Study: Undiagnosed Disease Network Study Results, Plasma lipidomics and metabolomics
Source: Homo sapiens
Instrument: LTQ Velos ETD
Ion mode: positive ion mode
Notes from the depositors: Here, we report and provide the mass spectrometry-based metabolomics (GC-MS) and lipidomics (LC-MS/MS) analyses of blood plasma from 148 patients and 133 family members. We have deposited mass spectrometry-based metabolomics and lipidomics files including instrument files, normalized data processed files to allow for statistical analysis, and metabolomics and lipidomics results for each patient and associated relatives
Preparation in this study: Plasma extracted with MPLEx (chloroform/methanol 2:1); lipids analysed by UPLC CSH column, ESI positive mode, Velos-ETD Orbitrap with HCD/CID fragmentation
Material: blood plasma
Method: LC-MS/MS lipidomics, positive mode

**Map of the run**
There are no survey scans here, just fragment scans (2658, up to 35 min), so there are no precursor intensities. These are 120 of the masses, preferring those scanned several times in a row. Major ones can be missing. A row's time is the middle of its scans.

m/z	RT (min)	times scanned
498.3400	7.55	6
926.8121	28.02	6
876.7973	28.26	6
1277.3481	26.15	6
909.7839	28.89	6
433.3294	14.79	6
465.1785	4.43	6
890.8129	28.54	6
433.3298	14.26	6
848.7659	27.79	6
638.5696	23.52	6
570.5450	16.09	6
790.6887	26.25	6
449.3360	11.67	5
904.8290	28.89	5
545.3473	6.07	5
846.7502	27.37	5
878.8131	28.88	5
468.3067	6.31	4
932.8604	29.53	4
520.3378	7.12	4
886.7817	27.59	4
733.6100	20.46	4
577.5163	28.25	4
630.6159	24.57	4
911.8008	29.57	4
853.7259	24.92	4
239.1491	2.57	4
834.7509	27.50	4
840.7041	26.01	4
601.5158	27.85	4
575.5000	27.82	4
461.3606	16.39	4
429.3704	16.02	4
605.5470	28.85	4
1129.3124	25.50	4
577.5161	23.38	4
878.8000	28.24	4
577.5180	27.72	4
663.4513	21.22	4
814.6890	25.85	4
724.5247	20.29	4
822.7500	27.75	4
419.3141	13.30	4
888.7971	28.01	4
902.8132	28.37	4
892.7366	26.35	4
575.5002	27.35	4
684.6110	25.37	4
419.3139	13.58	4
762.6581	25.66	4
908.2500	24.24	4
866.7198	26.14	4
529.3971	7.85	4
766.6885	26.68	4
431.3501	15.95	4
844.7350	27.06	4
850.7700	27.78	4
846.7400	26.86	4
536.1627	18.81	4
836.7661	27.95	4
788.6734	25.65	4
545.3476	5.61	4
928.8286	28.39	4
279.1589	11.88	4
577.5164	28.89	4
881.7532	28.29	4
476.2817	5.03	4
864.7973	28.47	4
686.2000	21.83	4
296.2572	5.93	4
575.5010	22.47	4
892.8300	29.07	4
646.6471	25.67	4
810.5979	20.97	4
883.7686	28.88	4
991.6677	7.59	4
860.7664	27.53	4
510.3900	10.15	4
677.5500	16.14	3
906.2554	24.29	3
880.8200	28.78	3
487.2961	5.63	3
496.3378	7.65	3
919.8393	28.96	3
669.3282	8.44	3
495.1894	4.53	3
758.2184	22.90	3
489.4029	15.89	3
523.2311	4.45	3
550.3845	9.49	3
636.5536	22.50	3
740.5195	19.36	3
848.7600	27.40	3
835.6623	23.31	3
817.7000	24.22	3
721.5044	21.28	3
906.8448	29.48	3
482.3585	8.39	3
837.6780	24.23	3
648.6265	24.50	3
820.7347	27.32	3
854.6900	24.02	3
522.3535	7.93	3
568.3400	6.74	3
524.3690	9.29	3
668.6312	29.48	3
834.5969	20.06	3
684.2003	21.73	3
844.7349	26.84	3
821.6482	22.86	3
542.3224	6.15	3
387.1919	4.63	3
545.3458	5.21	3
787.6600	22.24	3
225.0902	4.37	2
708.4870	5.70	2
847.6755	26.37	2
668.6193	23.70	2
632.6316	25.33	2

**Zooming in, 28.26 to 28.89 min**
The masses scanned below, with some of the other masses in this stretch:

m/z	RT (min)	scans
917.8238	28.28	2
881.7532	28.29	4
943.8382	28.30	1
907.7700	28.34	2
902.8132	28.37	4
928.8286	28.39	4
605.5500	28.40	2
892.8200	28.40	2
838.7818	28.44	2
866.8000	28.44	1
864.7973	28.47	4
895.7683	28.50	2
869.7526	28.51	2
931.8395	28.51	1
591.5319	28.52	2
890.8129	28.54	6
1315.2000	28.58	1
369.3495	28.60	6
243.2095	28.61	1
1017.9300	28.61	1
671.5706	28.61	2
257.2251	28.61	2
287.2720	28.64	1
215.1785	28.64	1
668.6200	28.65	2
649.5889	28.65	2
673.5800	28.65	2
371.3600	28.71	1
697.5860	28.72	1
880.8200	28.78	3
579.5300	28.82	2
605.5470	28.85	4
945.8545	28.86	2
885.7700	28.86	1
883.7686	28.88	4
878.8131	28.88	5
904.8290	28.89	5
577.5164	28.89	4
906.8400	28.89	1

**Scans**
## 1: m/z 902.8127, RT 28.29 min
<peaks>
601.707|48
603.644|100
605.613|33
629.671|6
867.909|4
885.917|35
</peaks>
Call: Tentative composition C57H108NO6+.

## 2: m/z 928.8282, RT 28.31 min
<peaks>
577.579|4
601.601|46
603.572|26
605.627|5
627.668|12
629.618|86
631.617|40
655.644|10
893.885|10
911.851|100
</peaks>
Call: Tentative composition C59H110NO6+. A better scan would help confirm this.

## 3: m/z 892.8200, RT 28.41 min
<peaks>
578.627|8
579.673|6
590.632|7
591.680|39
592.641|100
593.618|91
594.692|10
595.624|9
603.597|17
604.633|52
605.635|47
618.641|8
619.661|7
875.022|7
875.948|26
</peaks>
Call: Ion formula C56H108NO6+; adduct and structure open. The selected precursor is its M+2 isotope peak.

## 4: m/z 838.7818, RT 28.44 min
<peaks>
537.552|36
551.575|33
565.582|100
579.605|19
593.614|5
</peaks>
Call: Tentative composition C52H104NO6+.

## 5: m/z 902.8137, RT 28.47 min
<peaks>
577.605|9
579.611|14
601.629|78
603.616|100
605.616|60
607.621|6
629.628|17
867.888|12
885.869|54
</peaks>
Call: Tentative composition C57H108NO6+.

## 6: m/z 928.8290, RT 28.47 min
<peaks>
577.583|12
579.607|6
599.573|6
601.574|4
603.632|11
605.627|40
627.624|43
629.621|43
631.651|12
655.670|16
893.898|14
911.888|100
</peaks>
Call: Ion formula C59H110NO6+; adduct and structure open.

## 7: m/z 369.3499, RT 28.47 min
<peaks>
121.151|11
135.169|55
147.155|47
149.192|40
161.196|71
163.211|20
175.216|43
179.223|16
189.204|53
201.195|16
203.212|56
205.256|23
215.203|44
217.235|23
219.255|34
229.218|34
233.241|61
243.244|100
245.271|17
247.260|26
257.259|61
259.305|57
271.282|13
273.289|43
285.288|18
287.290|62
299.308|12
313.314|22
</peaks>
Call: Ion formula C27H45+; adduct and structure open. A better scan would help confirm this. Much of the strong signal is not assigned to this ion.

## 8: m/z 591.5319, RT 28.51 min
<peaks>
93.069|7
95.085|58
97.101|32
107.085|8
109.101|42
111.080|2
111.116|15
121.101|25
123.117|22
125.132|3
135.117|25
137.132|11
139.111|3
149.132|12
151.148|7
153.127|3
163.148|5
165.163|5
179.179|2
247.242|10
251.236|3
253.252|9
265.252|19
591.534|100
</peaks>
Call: Ion formula C38H71O4+; adduct and structure open. Estimated probability 1.00. Likely class: Glycerolipids.
Annotated peaks:
m/z 591.534 C38H71O4+ precursor
m/z 265.252 C18H33O+
m/z 253.252 C17H33O+
m/z 251.236 C17H31O+
m/z 247.242 C18H31+
m/z 179.179 C13H23+
m/z 165.163 C12H21+
m/z 163.148 C12H19+
m/z 153.127 C10H17O+
m/z 151.148 C11H19+
m/z 149.132 C11H17+
m/z 139.111 C9H15O+
m/z 137.132 C10H17+
m/z 135.117 C10H15+
m/z 125.132 C9H17+
m/z 123.117 C9H15+
m/z 121.101 C9H13+
m/z 111.116 C8H15+
m/z 111.080 C7H11O+
m/z 109.101 C8H13+
m/z 107.085 C8H11+
m/z 97.101 C7H13+
m/z 95.085 C7H11+
m/z 93.069 C7H9+

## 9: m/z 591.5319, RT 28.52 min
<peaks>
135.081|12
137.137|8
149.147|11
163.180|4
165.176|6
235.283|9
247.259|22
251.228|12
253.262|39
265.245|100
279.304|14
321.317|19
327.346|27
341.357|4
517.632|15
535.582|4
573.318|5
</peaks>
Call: Ion formula C38H71O4+; adduct and structure open. A better scan would help confirm this.

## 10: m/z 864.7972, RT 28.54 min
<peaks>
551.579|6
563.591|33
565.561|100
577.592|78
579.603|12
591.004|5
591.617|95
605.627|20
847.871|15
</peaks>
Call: Tentative composition C54H106NO6+. A better scan would help confirm this.

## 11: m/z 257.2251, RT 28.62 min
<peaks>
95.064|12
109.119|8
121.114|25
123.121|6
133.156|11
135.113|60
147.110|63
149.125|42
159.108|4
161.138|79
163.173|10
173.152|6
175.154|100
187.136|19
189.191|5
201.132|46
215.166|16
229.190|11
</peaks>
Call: Ion formula C19H29+; adduct and structure open. A better scan would help confirm this. Much of the strong signal is not assigned to this ion.

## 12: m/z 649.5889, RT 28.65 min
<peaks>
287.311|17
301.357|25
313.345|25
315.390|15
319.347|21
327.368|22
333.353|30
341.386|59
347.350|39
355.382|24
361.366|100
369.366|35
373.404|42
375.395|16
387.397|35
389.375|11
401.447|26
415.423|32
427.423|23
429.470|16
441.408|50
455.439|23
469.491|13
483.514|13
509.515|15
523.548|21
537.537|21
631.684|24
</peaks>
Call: Tentative composition C45H77O2+. A better scan would help confirm this. Much of the strong signal is not assigned to this ion.

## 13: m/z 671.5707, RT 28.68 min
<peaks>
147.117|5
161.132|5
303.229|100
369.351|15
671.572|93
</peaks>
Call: A weak lead: CE 18:2, C45H76O2, [M+Na]+. Estimated probability 0.58.
Annotated peaks:
m/z 671.572 C45H76NaO2+ precursor
m/z 369.351 C27H45+
m/z 303.229 C18H32NaO2+
m/z 161.132 C12H17+
m/z 147.117 C11H15+

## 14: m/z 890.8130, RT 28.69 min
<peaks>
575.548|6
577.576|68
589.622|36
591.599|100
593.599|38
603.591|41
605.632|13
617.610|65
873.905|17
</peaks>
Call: Ion formula C56H108NO6+; adduct and structure open. A better scan would help confirm this.

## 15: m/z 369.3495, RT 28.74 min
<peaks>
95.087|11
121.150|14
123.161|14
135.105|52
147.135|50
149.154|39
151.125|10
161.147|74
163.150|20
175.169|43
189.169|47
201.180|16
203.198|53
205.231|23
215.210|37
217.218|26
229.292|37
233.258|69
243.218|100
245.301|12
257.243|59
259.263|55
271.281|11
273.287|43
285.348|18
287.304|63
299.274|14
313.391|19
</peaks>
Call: Tentative composition C27H45+. A better scan would help confirm this. Much of the strong signal is not assigned to this ion.

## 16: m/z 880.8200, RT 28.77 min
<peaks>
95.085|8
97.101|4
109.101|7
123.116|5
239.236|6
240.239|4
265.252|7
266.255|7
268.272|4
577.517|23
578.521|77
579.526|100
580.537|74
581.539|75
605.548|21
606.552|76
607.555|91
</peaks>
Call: Ion formula C55H108NO6+; adduct and structure open. The selected precursor is its M+2 isotope peak.

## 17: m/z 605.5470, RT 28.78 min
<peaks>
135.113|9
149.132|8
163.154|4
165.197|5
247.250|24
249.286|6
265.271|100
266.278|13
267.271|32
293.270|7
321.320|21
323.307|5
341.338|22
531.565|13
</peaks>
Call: Tentative composition C39H73O4+.

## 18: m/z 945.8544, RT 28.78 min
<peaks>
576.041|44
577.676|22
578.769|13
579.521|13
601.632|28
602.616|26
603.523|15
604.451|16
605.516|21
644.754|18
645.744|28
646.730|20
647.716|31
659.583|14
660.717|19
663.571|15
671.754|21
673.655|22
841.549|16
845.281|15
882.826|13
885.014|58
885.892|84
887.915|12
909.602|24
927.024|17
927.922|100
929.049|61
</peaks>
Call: Tentative composition C59H113N2O6+. This ion alone may not settle the call.

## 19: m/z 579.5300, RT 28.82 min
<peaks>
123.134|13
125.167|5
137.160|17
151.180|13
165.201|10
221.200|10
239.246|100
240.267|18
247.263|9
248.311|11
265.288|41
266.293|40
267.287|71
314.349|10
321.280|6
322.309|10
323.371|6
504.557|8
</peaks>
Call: Ion formula C37H71O4+; adduct and structure open. A better scan would help confirm this.

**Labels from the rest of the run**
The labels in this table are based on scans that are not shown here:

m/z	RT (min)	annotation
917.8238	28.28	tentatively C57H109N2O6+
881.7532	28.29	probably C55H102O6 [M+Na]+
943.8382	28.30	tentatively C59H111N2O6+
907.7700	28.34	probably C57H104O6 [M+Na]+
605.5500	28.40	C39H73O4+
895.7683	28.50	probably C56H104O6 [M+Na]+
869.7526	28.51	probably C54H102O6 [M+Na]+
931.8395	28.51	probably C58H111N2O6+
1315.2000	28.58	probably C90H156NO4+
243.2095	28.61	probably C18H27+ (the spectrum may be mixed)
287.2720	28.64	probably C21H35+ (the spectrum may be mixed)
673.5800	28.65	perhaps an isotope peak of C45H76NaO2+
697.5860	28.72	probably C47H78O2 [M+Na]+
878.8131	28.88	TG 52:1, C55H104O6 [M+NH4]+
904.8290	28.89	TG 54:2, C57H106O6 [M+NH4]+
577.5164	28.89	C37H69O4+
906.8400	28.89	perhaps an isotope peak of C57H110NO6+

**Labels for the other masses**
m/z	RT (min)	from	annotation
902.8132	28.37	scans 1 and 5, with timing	probably [M+NH4]+ of the molecule that gives 907.7700 (C57H104O6)
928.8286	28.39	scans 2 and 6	tentatively C59H110NO6+
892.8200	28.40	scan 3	perhaps an isotope peak of C56H108NO6+
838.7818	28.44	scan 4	tentatively C52H104NO6+
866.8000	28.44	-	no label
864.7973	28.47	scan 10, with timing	probably [M+NH4]+ of the molecule that gives 869.7526 (C54H102O6)
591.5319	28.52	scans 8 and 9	C38H71O4+
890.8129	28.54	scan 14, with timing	probably [M+NH4]+ of the molecule that gives 895.7683 (C56H104O6)
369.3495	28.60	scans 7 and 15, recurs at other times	probably C27H45+ (the spectrum may be mixed) (perhaps background, or a peak's tail)
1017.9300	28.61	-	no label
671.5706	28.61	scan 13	tentatively CE 18:2, C45H76O2 [M+Na]+
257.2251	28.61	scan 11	probably C19H29+ (the spectrum may be mixed)
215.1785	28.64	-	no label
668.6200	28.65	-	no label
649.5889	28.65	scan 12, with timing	probably [M+H]+ of the molecule that gives 671.5706 (tentatively CE 18:2)
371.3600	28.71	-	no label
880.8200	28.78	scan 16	perhaps an isotope peak of C55H108NO6+
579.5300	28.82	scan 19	probably C37H71O4+
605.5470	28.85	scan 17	tentatively C39H73O4+
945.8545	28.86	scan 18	tentatively C59H113N2O6+
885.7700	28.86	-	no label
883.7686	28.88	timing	probably [M+Na]+ of the molecule that gives 878.8131 (TG 52:1)

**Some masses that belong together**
- At 28.34 min, 2 masses probably come from one molecule, C57H104O6: 907.7700 [M+Na]+ and 902.8132 [M+NH4]+.
- At 28.50 min, 2 masses probably come from one molecule, C56H104O6: 895.7683 [M+Na]+ and 890.8129 [M+NH4]+.
- At 28.51 min, 2 masses probably come from one molecule, C54H102O6: 869.7526 [M+Na]+ and 864.7973 [M+NH4]+.
- At 28.61 min, 2 masses probably come from one molecule, tentatively CE 18:2 (C45H76O2): 671.5706 [M+Na]+ and 649.5889 [M+H]+.
- At 28.88 min, 2 masses probably come from one molecule, TG 52:1 (C55H104O6): 878.8131 [M+NH4]+ and 883.7686 [M+Na]+.